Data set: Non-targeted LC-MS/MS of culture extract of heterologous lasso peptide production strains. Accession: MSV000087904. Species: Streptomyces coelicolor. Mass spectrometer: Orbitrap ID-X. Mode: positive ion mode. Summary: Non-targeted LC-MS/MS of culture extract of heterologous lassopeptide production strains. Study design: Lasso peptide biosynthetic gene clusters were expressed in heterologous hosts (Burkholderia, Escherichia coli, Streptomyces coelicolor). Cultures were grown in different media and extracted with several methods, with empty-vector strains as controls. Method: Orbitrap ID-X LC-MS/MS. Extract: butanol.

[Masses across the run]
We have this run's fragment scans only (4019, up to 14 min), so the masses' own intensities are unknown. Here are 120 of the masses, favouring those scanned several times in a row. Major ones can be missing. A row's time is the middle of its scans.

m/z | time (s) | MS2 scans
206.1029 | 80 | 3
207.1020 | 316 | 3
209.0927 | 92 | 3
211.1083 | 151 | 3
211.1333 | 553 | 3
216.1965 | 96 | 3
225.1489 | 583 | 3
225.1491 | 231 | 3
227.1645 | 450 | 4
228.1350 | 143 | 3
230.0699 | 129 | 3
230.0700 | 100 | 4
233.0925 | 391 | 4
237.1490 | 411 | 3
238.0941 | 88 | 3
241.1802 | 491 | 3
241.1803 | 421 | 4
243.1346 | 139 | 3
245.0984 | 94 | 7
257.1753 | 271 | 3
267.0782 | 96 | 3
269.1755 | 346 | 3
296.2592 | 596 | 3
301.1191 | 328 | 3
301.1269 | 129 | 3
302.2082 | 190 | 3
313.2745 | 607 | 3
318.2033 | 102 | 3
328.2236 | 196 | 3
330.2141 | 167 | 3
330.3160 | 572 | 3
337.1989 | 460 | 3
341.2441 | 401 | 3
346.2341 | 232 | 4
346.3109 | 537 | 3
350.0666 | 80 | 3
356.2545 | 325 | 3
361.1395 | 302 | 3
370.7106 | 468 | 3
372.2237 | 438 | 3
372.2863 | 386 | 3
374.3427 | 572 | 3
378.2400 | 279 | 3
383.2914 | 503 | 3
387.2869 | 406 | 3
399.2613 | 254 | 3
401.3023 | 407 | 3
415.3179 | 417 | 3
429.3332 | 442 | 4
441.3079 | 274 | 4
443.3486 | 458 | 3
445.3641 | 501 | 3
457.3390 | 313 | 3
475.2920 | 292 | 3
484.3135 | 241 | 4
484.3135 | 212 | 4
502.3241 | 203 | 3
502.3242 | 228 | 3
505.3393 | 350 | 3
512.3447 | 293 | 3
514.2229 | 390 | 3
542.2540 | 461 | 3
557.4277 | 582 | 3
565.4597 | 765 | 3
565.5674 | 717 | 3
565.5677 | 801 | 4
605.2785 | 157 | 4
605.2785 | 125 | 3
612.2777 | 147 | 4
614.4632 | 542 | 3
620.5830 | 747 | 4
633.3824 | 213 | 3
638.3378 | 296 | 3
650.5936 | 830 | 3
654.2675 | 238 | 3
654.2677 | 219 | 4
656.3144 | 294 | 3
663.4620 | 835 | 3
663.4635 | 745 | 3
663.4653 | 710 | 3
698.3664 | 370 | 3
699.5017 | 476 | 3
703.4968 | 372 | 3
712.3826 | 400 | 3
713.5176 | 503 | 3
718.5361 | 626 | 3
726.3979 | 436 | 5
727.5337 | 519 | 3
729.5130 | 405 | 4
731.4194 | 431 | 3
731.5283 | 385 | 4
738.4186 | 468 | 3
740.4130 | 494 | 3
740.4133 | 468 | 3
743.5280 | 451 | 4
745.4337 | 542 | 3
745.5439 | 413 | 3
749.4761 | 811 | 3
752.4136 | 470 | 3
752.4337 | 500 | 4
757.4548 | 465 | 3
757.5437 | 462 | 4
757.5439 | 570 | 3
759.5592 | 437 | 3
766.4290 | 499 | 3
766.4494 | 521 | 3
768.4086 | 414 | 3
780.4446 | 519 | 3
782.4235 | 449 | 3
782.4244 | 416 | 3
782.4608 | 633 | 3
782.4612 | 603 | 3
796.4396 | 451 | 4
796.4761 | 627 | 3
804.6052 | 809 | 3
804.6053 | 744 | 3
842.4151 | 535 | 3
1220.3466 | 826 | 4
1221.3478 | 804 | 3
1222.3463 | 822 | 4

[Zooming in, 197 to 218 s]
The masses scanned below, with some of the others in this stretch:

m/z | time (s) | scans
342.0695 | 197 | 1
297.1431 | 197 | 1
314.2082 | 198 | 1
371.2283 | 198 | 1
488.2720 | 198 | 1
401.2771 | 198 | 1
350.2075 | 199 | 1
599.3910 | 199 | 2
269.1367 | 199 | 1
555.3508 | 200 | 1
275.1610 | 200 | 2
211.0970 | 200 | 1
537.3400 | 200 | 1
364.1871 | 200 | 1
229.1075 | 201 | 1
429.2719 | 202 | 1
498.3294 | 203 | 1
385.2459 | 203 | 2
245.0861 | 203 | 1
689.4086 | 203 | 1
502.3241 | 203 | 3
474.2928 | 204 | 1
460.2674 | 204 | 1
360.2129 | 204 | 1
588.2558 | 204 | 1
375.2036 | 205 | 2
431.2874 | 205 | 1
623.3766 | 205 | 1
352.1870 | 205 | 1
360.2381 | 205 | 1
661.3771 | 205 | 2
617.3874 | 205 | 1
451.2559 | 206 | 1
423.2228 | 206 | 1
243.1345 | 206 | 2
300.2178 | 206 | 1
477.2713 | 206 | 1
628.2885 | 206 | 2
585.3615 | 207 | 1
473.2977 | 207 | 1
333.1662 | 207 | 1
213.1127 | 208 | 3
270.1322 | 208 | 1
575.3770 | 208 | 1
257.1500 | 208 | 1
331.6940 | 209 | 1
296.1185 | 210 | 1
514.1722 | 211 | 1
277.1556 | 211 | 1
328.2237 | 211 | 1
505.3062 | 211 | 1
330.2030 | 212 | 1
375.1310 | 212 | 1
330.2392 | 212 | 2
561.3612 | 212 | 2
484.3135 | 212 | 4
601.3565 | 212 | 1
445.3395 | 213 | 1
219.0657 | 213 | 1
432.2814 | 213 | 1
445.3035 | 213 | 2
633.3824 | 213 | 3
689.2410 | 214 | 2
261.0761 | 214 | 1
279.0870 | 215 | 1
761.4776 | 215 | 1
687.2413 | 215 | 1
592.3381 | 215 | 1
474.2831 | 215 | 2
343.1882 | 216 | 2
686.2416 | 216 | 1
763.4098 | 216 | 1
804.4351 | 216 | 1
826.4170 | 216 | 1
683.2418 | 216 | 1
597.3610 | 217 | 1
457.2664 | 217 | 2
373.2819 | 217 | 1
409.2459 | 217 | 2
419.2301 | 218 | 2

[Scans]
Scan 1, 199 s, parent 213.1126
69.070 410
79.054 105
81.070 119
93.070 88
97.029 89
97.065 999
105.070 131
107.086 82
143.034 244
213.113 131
The ion is C11H17O4+.
Peak formulas, by exact mass:
- m/z 69.070 C5H9+
- m/z 79.054 C6H7+
- m/z 81.070 C6H9+
- m/z 93.070 C7H9+
- m/z 97.029 C5H5O2+
- m/z 97.065 C6H9O+
- m/z 105.070 C8H9+
- m/z 107.086 C8H11+
- m/z 143.034 C6H7O4+ (loss of C5H10)
- m/z 213.113 precursor

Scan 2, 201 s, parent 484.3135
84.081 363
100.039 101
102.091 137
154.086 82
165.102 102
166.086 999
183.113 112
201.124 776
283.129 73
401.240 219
Ion C23H42N5O6+, likely [M+H]+ of C23H41N5O6; structure open.
Peak formulas, by exact mass:
- m/z 84.081 C5H10N+
- m/z 100.039 C4H6NO2+
- m/z 102.091 C5H12NO+
- m/z 154.086 C8H12NO2+
- m/z 165.102 C9H13N2O+
- m/z 166.086 C9H12NO2+
- m/z 183.113 C9H15N2O2+
- m/z 201.124 C9H17N2O3+
- m/z 283.129 C13H19N2O5+
- m/z 401.240 C18H33N4O6+ (loss of C5H9N)

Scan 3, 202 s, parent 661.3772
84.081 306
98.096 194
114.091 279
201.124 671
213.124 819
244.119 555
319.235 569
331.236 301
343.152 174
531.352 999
Ion C29H53N6O11+, likely [M+H]+ of C29H52N6O11; structure open.
Peak formulas, by exact mass:
- m/z 84.081 C5H10N+
- m/z 98.096 C6H12N+
- m/z 114.091 C6H12NO+
- m/z 201.124 C9H17N2O3+
- m/z 213.124 C10H17N2O3+
- m/z 244.119 C12H14N5O+
- m/z 343.152 C16H19N6O3+

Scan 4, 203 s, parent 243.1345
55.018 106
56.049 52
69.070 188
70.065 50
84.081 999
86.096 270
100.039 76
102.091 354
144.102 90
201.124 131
The ion is C11H19N2O4+. May be an in-source fragment.
Peak formulas, by exact mass:
- m/z 55.018 C3H3O+
- m/z 56.049 C3H6N+
- m/z 69.070 C5H9+
- m/z 70.065 C4H8N+
- m/z 84.081 C5H10N+
- m/z 86.096 C5H12N+
- m/z 100.039 C4H6NO2+
- m/z 102.091 C5H12NO+
- m/z 144.102 C7H14NO2+ (loss of C4H5NO2)
- m/z 201.124 C9H17N2O3+ (loss of C2H2O)

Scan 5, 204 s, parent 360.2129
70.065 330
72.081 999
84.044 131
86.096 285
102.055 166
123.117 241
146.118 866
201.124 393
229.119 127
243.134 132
Ion C16H30N3O6+, likely [M+H]+ of C16H29N3O6; structure open.
Peak formulas, by exact mass:
- m/z 70.065 C4H8N+
- m/z 72.081 C4H10N+
- m/z 84.044 C4H6NO+
- m/z 86.096 C5H12N+
- m/z 102.055 C4H8NO2+
- m/z 123.117 C9H15+
- m/z 146.118 C7H16NO2+
- m/z 201.124 C9H17N2O3+
- m/z 229.119 C10H17N2O4+
- m/z 243.134 C11H19N2O4+

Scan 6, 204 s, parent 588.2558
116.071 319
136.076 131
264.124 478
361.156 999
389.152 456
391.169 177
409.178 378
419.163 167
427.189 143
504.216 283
Ion C29H38N3O10+, likely [M+H]+ of C29H37N3O10; structure open. Likely class: Carboxylic acids and derivatives.
Possible structures for C29H37N3O10 [M+H]+ (probability):
- 0.11 O=C(NC(Cc1ccc(O)cc1)C(=O)N1CCCC1C(=O)O)C(Cc1ccccc1)NCC(=O)C(O)C(O)C(O)CO (in silico)
- 0.89 other
Peak formulas, by exact mass:
- m/z 116.071 C5H10NO2+
- m/z 136.076 C8H10NO+
- m/z 264.124 C14H18NO4+
- m/z 361.156 C22H21N2O3+
- m/z 391.169 C28H23O2+

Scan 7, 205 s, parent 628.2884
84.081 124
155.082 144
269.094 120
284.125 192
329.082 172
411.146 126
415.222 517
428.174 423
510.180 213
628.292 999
Small ions: 155.082 C7H11N2O2+, 84.081 C5H10N+. Possible markers: 84.081 (lysine or pipecolate immonium). No formula scored well. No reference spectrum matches.

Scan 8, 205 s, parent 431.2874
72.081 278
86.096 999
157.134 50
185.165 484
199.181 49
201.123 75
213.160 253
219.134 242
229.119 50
Ion C20H39N4O6+, likely [M+H]+ of C20H38N4O6; structure open. Likely class: Polypeptides.
Peak formulas, by exact mass:
- m/z 72.081 C4H10N+
- m/z 86.096 C5H12N+
- m/z 157.134 C8H17N2O+
- m/z 185.165 C10H21N2O+
- m/z 199.181 C11H23N2O+
- m/z 201.123 C9H17N2O3+
- m/z 213.160 C11H21N2O2+
- m/z 219.134 C9H19N2O4+
- m/z 229.119 C10H17N2O4+

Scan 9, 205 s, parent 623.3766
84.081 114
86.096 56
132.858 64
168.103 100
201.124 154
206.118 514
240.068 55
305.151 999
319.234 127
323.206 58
Small ions: 168.103 C9H14NO2+, 86.096 C5H12N+, 84.081 C5H10N+. No formula scored well. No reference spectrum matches.

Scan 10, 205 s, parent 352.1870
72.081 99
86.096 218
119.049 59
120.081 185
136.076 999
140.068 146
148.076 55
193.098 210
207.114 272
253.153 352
Ion C17H26N3O5+, likely [M+H]+ of C17H25N3O5; structure open.
Peak formulas, by exact mass:
- m/z 72.081 C4H10N+
- m/z 86.096 C5H12N+
- m/z 119.049 C8H7O+
- m/z 120.081 C8H10N+
- m/z 136.076 C8H10NO+
- m/z 148.076 C9H10NO+
- m/z 193.098 C10H13N2O2+
- m/z 207.114 C11H15N2O2+

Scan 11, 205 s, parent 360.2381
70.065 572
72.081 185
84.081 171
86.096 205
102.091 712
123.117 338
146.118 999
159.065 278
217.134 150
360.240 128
Ion C18H34NO6+, likely [M+H]+ of C18H33NO6; structure open.
Possible structures for C18H33NO6 [M+H]+ (probability):
- 0.04 COC(=O)CCC(=O)OC1CC(C)(C)N(OCC(C)(C)O)C(C)(C)C1
- 0.03 CC(C)(O)CON1C(C)(C)CC(OC(=O)CCCC(=O)O)CC1(C)C
- 0.03 CC1(C)CC(O)CC(C)(C)N1CCOCCOC(=O)CCCC(=O)O (in silico)
- 0.90 other
Peak formulas, by exact mass:
- m/z 70.065 C4H8N+
- m/z 72.081 C4H10N+
- m/z 84.081 C5H10N+
- m/z 86.096 C5H12N+
- m/z 102.091 C5H12NO+
- m/z 123.117 C9H15+
- m/z 146.118 C7H16NO2+
- m/z 159.065 C7H11O4+
- m/z 360.240 precursor

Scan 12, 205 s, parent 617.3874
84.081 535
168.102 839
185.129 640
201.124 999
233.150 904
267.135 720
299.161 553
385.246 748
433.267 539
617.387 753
Small ions: 84.081 C5H10N+. Possible markers: 84.081 (lysine or pipecolate immonium). No formula scored well. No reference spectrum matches.

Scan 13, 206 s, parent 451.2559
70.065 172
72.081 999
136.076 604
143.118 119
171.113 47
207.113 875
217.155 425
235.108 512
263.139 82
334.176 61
[M+H]+ of C22H34N4O6; a weak lead is Aspergillide F, CC(NC(=O)C(N)Cc1ccc(O)cc1)C(=O)NC(C(=O)NC(C(=O)O)C(C)C)C(C)C or something close to it.
Peak formulas, by exact mass:
- m/z 70.065 C4H8N+
- m/z 72.081 C4H10N+
- m/z 136.076 C8H10NO+
- m/z 143.118 C7H15N2O+
- m/z 171.113 C8H15N2O2+
- m/z 207.113 C11H15N2O2+
- m/z 217.155 C10H21N2O3+
- m/z 235.108 C12H15N2O3+
- m/z 263.139 C14H19N2O3+
- m/z 334.176 C17H24N3O4+

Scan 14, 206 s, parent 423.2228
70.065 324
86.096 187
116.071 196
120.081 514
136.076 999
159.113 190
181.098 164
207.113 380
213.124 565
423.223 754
Small ions: 159.113 C7H15N2O2+, 136.076 C8H10NO+, 120.081 C8H10N+, 116.071 C5H10NO2+, 86.096 C5H12N+, 70.065 C4H8N+. Possible markers: 136.076 (tyrosine immonium), 120.081 (phenylalanine immonium), 86.096 (leucine or isoleucine immonium). No formula scored well. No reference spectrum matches.

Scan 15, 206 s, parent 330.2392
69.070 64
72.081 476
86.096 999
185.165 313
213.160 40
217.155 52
Ion C16H32N3O4+, likely [M+H]+ of C16H31N3O4; structure open.
Possible structures for C16H31N3O4 [M+H]+ (probability):
- 0.11 Leu-Val-Val, CC(C)CC(N)C(=O)NC(C(=O)NC(C(=O)O)C(C)C)C(C)C
- 0.05 Ile-Val-Val, CCC(C)C(N)C(=O)NC(C(=O)NC(C(=O)O)C(C)C)C(C)C
- 0.05 Val-Ile-Val, CCC(C)C(NC(=O)C(N)C(C)C)C(=O)NC(C(=O)O)C(C)C
- 0.03 Val-Leu-Val, CC(C)CC(NC(=O)C(N)C(C)C)C(=O)NC(C(=O)O)C(C)C
- 0.76 other
Peak formulas, by exact mass:
- m/z 69.070 C5H9+
- m/z 72.081 C4H10N+
- m/z 86.096 C5H12N+
- m/z 185.165 C10H21N2O+
- m/z 213.160 C11H21N2O2+
- m/z 217.155 C10H21N2O3+

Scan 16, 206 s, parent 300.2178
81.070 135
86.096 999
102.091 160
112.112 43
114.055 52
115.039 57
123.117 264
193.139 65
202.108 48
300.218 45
The ion is C16H30NO4+.
Peak formulas, by exact mass:
- m/z 81.070 C6H9+
- m/z 86.096 C5H12N+
- m/z 102.091 C5H12NO+
- m/z 112.112 C7H14N+
- m/z 114.055 C5H8NO2+
- m/z 115.039 C5H7O3+
- m/z 123.117 C9H15+
- m/z 202.108 C9H16NO4+ (loss of C7H14)
- m/z 300.218 precursor

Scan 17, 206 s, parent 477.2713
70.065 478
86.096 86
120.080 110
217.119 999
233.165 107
The ion is C24H37N4O6+. Likely class: Polypeptides.
Peak formulas, by exact mass:
- m/z 70.065 C4H8N+
- m/z 86.096 C5H12N+
- m/z 120.080 C8H10N+
- m/z 217.119 C9H17N2O4+
- m/z 233.165 C14H21N2O+

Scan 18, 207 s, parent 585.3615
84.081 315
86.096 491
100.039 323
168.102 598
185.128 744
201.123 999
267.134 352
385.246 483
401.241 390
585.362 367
Ion C27H49N6O8+, likely [M+H]+ of C27H48N6O8; structure open. Likely class: Macrolactams.
Peak formulas, by exact mass:
- m/z 84.081 C5H10N+
- m/z 86.096 C5H12N+
- m/z 100.039 C4H6NO2+
- m/z 168.102 C9H14NO2+
- m/z 185.128 C9H17N2O2+
- m/z 201.123 C9H17N2O3+
- m/z 585.362 precursor

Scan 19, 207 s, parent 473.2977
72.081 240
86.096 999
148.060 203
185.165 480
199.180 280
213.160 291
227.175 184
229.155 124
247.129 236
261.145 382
Ion C22H41N4O7+, likely [M+H]+ of C22H40N4O7; structure open.
Peak formulas, by exact mass:
- m/z 72.081 C4H10N+
- m/z 86.096 C5H12N+
- m/z 148.060 C5H10NO4+
- m/z 185.165 C10H21N2O+
- m/z 199.180 C11H23N2O+
- m/z 213.160 C11H21N2O2+
- m/z 227.175 C12H23N2O2+
- m/z 229.155 C11H21N2O3+
- m/z 247.129 C10H19N2O5+
- m/z 261.145 C11H21N2O5+

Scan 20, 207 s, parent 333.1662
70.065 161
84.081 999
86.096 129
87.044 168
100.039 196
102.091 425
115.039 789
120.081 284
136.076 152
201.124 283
Mass differences fit C5H8O4 to 201.124. Tentative formulas, best first: C14H25N2O7+, score 0.76. The first would be C14H24N2O7 as [M+H]+. Under C14H25N2O7+: assigned ions: 201.124 C9H17N2O3+, 136.076 C8H10NO+, 120.081 C8H10N+, 115.039 C5H7O3+, 102.091 C5H12NO+, 100.039 C4H6NO2+, 87.044 C4H7O2+, 86.096 C5H12N+, 84.081 C5H10N+, 70.065 C4H8N+. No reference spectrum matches.

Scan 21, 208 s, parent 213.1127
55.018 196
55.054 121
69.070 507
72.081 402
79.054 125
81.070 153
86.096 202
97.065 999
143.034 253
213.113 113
Mass differences fit C5H8O4 to 81.070. Small ions: 143.034 C6H7O4+, 97.065 C6H9O+, 81.070 C6H9+, 79.054 C6H7+, 72.081 C4H10N+, 69.070 C5H9+, 55.054 C4H7+, 55.018 C3H3O+. No formula scored well. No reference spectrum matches.

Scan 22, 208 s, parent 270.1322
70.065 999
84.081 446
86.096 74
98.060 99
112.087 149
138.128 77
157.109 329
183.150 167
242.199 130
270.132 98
Small ions: 157.109 C6H13N4O+, 138.128 C9H16N+, 112.087 C5H10N3+, 98.060 C5H8NO+, 86.096 C5H12N+, 84.081 C5H10N+, 70.065 C4H8N+. Possible markers: 84.081 (lysine or pipecolate immonium), 70.065 (proline immonium). No formula scored well. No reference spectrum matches.

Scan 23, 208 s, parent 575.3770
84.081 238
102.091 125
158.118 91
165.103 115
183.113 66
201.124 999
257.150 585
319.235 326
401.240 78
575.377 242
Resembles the [M+H]+ spectrum of deferoxamine (CC(=O)N(O)CCCCCNC(=O)CCC(=O)N(O)CCCCCNC(=O)CCC(=O)N(O)CCCCCN, m/z 561.3606); the precursor differs by +CH2. Ion C26H51N6O8+, neutral C26H50N6O8. Reads as one more CH2 (methylated form or homolog). The formula is firmer than the structure.
Peak formulas, by exact mass:
- m/z 102.091 C5H12NO+
- m/z 158.118 C8H16NO2+
- m/z 165.103 C9H13N2O+
- m/z 183.113 C9H15N2O2+
- m/z 201.124 C9H17N2O3+
- m/z 319.235 C14H31N4O4+
- m/z 401.240 C18H33N4O6+
- m/z 575.377 precursor

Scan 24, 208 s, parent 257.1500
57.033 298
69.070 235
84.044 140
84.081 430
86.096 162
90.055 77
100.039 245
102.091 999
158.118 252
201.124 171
The ion is C12H21N2O4+.
Peak formulas, by exact mass:
- m/z 57.033 C3H5O+
- m/z 69.070 C5H9+
- m/z 84.044 C4H6NO+
- m/z 84.081 C5H10N+
- m/z 86.096 C5H12N+
- m/z 90.055 C3H8NO2+
- m/z 100.039 C4H6NO2+
- m/z 102.091 C5H12NO+
- m/z 158.118 C8H16NO2+ (loss of C4H5NO2)
- m/z 201.124 C9H17N2O3+ (loss of C3H4O)

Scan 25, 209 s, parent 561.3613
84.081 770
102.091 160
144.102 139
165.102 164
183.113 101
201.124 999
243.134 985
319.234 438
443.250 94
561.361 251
Neutral formula C25H48N6O8 ([M+H]+); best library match deferoxamine, SMILES CC(=O)N(O)CCCCCNC(=O)CCC(=O)N(O)CCCCCNC(=O)CCC(=O)N(O)CCCCCN.
Peak formulas, by exact mass:
- m/z 84.081 C5H10N+
- m/z 102.091 C5H12NO+
- m/z 144.102 C7H14NO2+ (*CCCCCN(O)C(C)=O)
- m/z 165.102 C9H13N2O+
- m/z 183.113 C9H15N2O2+
- m/z 201.124 C9H17N2O3+
- m/z 319.234 C14H31N4O4+ (*N(O)CCCCCNC(=O)CCC(=O)N(O)CCCCCN)
- m/z 443.250 C20H35N4O7+
- m/z 561.361 precursor

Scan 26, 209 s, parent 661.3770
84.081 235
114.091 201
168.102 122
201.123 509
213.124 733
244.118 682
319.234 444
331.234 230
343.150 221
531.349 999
Ion C29H53N6O11+, likely [M+H]+ of C29H52N6O11; structure open.
Peak formulas, by exact mass:
- m/z 84.081 C5H10N+
- m/z 114.091 C6H12NO+
- m/z 168.102 C9H14NO2+
- m/z 201.123 C9H17N2O3+
- m/z 213.124 C10H17N2O3+
- m/z 244.118 C11H18NO5+
- m/z 319.234 C14H31N4O4+
- m/z 331.234 C15H31N4O4+

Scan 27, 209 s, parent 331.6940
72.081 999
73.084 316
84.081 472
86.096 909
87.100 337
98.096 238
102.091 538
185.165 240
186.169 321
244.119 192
Small ions: 102.091 C5H12NO+, 98.096 C6H12N+, 86.096 C5H12N+, 84.081 C5H10N+, 72.081 C4H10N+. Possible markers: 86.096 (leucine or isoleucine immonium), 84.081 (lysine or pipecolate immonium). No formula scored well. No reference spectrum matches.

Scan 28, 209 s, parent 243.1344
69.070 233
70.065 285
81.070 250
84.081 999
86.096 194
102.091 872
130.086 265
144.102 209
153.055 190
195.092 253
Ion C11H19N2O4+, likely [M+H]+ of C11H18N2O4; structure open.
Possible structures for C11H18N2O4 [M+H]+ (probability):
- 0.24 UNII-73HDP58ZFK, CC(=O)N(O)CCCCCN1C(=O)CCC1=O
- 0.76 other
Peak formulas, by exact mass:
- m/z 69.070 C5H9+
- m/z 70.065 C4H8N+
- m/z 81.070 C6H9+
- m/z 84.081 C5H10N+
- m/z 86.096 C5H12N+
- m/z 102.091 C5H12NO+
- m/z 130.086 C6H12NO2+
- m/z 144.102 C7H14NO2+ (loss of C4H5NO2)
- m/z 153.055 C8H9O3+ (loss of C3H10N2O)

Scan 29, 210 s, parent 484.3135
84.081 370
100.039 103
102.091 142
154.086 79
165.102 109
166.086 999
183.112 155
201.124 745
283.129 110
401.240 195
Ion C23H42N5O6+, likely [M+H]+ of C23H41N5O6; structure open.
Peak formulas, by exact mass:
- m/z 84.081 C5H10N+
- m/z 100.039 C4H6NO2+
- m/z 102.091 C5H12NO+
- m/z 154.086 C8H12NO2+
- m/z 165.102 C9H13N2O+
- m/z 166.086 C9H12NO2+
- m/z 183.112 C9H15N2O2+
- m/z 201.124 C9H17N2O3+
- m/z 283.129 C13H19N2O5+
- m/z 401.240 C18H33N4O6+ (loss of C5H9N)

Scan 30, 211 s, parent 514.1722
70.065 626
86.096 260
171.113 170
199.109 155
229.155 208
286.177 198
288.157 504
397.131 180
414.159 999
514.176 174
Small ions: 171.113 C8H15N2O2+, 86.096 C5H12N+, 70.065 C4H8N+. Possible markers: 86.096 (leucine or isoleucine immonium), 70.065 (proline immonium). No formula scored well. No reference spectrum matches.

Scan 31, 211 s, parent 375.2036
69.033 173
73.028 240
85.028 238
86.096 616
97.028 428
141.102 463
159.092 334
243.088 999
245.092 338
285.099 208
Tentative composition C19H27N4O4+.
Peak formulas, by exact mass:
- m/z 69.033 C4H5O+
- m/z 73.028 C3H5O2+
- m/z 85.028 C4H5O2+
- m/z 86.096 C5H12N+
- m/z 97.028 C5H5O2+
- m/z 141.102 C7H13N2O+
- m/z 159.092 C10H11N2+
- m/z 243.088 C12H11N4O2+
- m/z 245.092 C13H13N2O3+
- m/z 285.099 C16H15NO4+•

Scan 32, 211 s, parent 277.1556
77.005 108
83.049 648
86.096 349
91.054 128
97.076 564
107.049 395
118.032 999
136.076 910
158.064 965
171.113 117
Tentative composition C15H21N2O3+.
Peak formulas, by exact mass:
- m/z 83.049 C5H7O+
- m/z 86.096 C5H12N+
- m/z 91.054 C7H7+
- m/z 97.076 C5H9N2+
- m/z 107.049 C7H7O+
- m/z 136.076 C8H10NO+
- m/z 171.113 C8H15N2O2+

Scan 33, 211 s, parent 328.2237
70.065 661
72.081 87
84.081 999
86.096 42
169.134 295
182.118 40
Ion C16H30N3O4+, likely [M+H]+ of C16H29N3O4; structure open.
Possible structures for C16H29N3O4 [M+H]+ (probability):
- 0.31 Pro-Val-Ile, CCC(C)C(NC(=O)C(NC(=O)C1CCCN1)C(C)C)C(=O)O
- 0.69 other
Peak formulas, by exact mass:
- m/z 70.065 C4H8N+
- m/z 72.081 C4H10N+
- m/z 84.081 C5H10N+
- m/z 86.096 C5H12N+
- m/z 169.134 C9H17N2O+
- m/z 182.118 C10H16NO2+

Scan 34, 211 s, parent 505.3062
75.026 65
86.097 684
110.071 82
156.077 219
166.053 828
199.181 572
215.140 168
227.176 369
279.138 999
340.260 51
Small ions: 156.077 C6H10N3O2+, 110.071 C5H8N3+, 86.097 C5H12N+. Possible markers: 86.097 (leucine or isoleucine immonium). Tentative formulas, best first: C23H45N4O6S+, score 0.25. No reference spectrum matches.

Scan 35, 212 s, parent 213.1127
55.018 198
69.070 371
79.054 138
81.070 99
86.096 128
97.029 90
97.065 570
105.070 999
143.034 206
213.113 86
Formula only (level 4): ion C11H17O4+; adduct uncertain.
Peak formulas, by exact mass:
- m/z 55.018 C3H3O+
- m/z 69.070 C5H9+
- m/z 79.054 C6H7+
- m/z 81.070 C6H9+
- m/z 97.029 C5H5O2+
- m/z 97.065 C6H9O+
- m/z 105.070 C8H9+
- m/z 143.034 C6H7O4+ (loss of C5H10)
- m/z 213.113 precursor

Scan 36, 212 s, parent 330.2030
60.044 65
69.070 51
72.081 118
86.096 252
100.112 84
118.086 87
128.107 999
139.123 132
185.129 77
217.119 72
Ion C15H28N3O5+, likely [M+H]+ of C15H27N3O5; structure open.
Peak formulas, by exact mass:
- m/z 60.044 C2H6NO+
- m/z 69.070 C5H9+
- m/z 72.081 C4H10N+
- m/z 86.096 C5H12N+
- m/z 100.112 C6H14N+
- m/z 118.086 C5H12NO2+
- m/z 128.107 C7H14NO+
- m/z 139.123 C8H15N2+
- m/z 185.129 C9H17N2O2+
- m/z 217.119 C9H17N2O4+

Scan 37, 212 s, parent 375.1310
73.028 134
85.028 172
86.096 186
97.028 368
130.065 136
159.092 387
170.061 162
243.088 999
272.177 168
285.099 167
Ion C17H19N4O6+, likely [M+H]+ of C17H18N4O6; structure open.
Peak formulas, by exact mass:
- m/z 73.028 C3H5O2+
- m/z 85.028 C4H5O2+
- m/z 86.096 C5H12N+
- m/z 97.028 C5H5O2+
- m/z 130.065 C9H8N+
- m/z 159.092 C10H11N2+
- m/z 170.061 C11H8NO+
- m/z 243.088 C12H11N4O2+
- m/z 285.099 C14H13N4O3+ (loss of C3H6O3)

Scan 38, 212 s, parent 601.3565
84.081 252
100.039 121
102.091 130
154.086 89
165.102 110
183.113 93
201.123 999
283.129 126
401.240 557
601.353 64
deferrioxamine E, C27H48N6O9, [M+H]+, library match (level 2). SMILES C1CCCN(O)C(=O)CCC(=O)NCCCCCN(O)C(=O)CCC(=O)NCCCCCN(O)C(=O)CCC(=O)NC1.
Peak formulas, by exact mass:
- m/z 84.081 C5H10N+
- m/z 100.039 C4H6NO2+
- m/z 102.091 C5H12NO+
- m/z 154.086 C8H12NO2+
- m/z 165.102 C9H13N2O+
- m/z 183.113 C9H15N2O2+
- m/z 201.123 C9H17N2O3+
- m/z 401.240 C18H33N4O6+
- m/z 601.353 precursor

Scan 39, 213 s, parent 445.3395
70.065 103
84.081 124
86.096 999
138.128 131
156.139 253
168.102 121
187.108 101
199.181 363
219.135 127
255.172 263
Small ions: 168.102 C9H14NO2+, 156.139 C9H18NO+, 138.128 C9H16N+, 86.096 C5H12N+, 84.081 C5H10N+, 70.065 C4H8N+. Possible markers: 86.096 (leucine or isoleucine immonium). Tentative formulas, best first: C22H45N4O5+, score 0.33. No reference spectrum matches.

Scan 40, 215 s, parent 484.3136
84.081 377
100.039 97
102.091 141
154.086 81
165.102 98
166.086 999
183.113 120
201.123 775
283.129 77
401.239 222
Ion C23H42N5O6+, likely [M+H]+ of C23H41N5O6; structure open.
Peak formulas, by exact mass:
- m/z 84.081 C5H10N+
- m/z 100.039 C4H6NO2+
- m/z 102.091 C5H12NO+
- m/z 154.086 C8H12NO2+
- m/z 165.102 C9H13N2O+
- m/z 166.086 C9H12NO2+
- m/z 183.113 C9H15N2O2+
- m/z 201.123 C9H17N2O3+
- m/z 283.129 C13H19N2O5+
- m/z 401.239 C18H33N4O6+ (loss of C5H9N)

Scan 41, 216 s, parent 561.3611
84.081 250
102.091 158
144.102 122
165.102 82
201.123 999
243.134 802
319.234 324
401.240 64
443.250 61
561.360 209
[M+H]+, C25H48N6O8, CC(=O)N(O)CCCCCNC(=O)CCC(=O)N(O)CCCCCNC(=O)CCC(=O)N(O)CCCCCN, deferoxamine [level 2].
Peak formulas, by exact mass:
- m/z 84.081 C5H10N+
- m/z 102.091 C5H12NO+
- m/z 144.102 C7H14NO2+ (*CCCCCN(O)C(C)=O)
- m/z 165.102 C9H13N2O+
- m/z 201.123 C9H17N2O3+
- m/z 243.134 C11H19N2O4+ (*C(=O)CCC(=O)NCCCCCN(O)C(C)=O)
- m/z 319.234 C14H31N4O4+ (*N(O)CCCCCNC(=O)CCC(=O)N(O)CCCCCN)
- m/z 401.240 C18H33N4O6+
- m/z 443.250 C20H35N4O7+
- m/z 561.360 precursor

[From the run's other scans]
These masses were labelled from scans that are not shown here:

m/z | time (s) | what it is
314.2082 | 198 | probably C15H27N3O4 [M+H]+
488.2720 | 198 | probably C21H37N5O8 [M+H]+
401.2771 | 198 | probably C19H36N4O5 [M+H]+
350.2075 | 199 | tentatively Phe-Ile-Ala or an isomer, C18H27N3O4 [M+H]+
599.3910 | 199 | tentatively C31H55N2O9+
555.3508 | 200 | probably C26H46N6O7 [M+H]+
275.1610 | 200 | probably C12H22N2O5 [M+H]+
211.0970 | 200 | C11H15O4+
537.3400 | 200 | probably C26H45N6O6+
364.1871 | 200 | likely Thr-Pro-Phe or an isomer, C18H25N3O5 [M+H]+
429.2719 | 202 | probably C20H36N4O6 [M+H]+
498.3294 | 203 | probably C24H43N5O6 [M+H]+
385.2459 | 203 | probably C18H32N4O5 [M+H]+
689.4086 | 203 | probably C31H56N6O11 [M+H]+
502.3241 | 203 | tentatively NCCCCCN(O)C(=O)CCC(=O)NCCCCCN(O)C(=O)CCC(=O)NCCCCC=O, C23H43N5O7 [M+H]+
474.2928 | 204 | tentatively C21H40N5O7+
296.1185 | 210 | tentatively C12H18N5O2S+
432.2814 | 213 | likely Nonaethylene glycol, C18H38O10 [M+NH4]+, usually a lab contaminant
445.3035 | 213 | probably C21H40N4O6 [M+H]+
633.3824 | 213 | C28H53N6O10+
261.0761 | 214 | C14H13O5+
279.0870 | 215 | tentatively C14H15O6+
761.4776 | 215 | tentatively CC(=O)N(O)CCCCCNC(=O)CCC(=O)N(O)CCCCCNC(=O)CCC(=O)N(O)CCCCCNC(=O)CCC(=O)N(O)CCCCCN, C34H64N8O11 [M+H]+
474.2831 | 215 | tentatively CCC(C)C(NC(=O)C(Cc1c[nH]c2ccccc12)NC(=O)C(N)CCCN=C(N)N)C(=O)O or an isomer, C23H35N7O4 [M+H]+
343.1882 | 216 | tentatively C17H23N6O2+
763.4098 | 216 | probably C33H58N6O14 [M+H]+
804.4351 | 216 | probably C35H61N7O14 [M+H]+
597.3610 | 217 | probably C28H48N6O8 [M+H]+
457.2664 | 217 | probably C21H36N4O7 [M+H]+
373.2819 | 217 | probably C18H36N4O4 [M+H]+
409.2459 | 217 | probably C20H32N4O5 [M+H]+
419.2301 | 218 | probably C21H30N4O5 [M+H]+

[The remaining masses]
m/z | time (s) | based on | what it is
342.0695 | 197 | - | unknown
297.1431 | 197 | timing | probably [M+Na]+ of the molecule that gives 275.1610 (C12H22N2O5)
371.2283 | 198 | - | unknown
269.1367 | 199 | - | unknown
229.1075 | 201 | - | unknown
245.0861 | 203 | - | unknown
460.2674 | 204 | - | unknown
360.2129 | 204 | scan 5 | probably C16H29N3O6 [M+H]+
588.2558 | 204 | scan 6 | probably C29H37N3O10 [M+H]+
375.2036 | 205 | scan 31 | tentatively C19H27N4O4+
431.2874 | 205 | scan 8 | probably C20H38N4O6 [M+H]+
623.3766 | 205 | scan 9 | unknown
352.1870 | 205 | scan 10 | probably C17H25N3O5 [M+H]+
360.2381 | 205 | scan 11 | probably C18H33NO6 [M+H]+
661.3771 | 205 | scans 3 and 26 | probably C29H52N6O11 [M+H]+
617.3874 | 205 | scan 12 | unknown
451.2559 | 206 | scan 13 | tentatively Aspergillide F or an isomer, C22H34N4O6 [M+H]+
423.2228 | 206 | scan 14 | unknown
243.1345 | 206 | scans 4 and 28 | probably C11H18N2O4 [M+H]+
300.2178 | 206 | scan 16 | C16H30NO4+
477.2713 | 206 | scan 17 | C24H37N4O6+
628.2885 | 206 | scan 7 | unknown
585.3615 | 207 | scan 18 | probably C27H48N6O8 [M+H]+
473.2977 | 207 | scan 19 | probably C22H40N4O7 [M+H]+
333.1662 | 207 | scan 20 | unknown
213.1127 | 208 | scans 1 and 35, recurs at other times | C11H17O4+ (perhaps background, or a peak's tail)
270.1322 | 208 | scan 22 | unknown
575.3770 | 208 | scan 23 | probably C26H50N6O8 [M+H]+
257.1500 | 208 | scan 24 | C12H21N2O4+
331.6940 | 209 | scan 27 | unknown
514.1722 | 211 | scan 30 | unknown
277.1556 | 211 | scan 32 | tentatively C15H21N2O3+
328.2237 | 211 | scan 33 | probably C16H29N3O4 [M+H]+
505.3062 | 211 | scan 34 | unknown
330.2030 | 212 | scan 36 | probably C15H27N3O5 [M+H]+
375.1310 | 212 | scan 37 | probably C17H18N4O6 [M+H]+
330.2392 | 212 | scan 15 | probably C16H31N3O4 [M+H]+
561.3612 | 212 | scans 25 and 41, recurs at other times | putatively deferoxamine, C25H48N6O8 [M+H]+ (perhaps background, or a peak's tail)
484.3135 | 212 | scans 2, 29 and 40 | probably C23H41N5O6 [M+H]+
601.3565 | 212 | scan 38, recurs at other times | putatively deferrioxamine E, C27H48N6O9 [M+H]+ (perhaps background, or a peak's tail)
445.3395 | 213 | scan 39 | unknown
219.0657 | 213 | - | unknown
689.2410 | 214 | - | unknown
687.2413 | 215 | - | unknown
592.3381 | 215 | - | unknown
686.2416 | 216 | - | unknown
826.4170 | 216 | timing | probably [M+Na]+ of the molecule that gives 804.4351 (C35H61N7O14)
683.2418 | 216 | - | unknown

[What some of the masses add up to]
- At 200 s, 2 masses probably come from one molecule, C12H22N2O5: 275.1610 [M+H]+ and 297.1431 [M+Na]+.
- At 216 s, 2 masses probably come from one molecule, C35H61N7O14: 804.4351 [M+H]+ and 826.4170 [M+Na]+.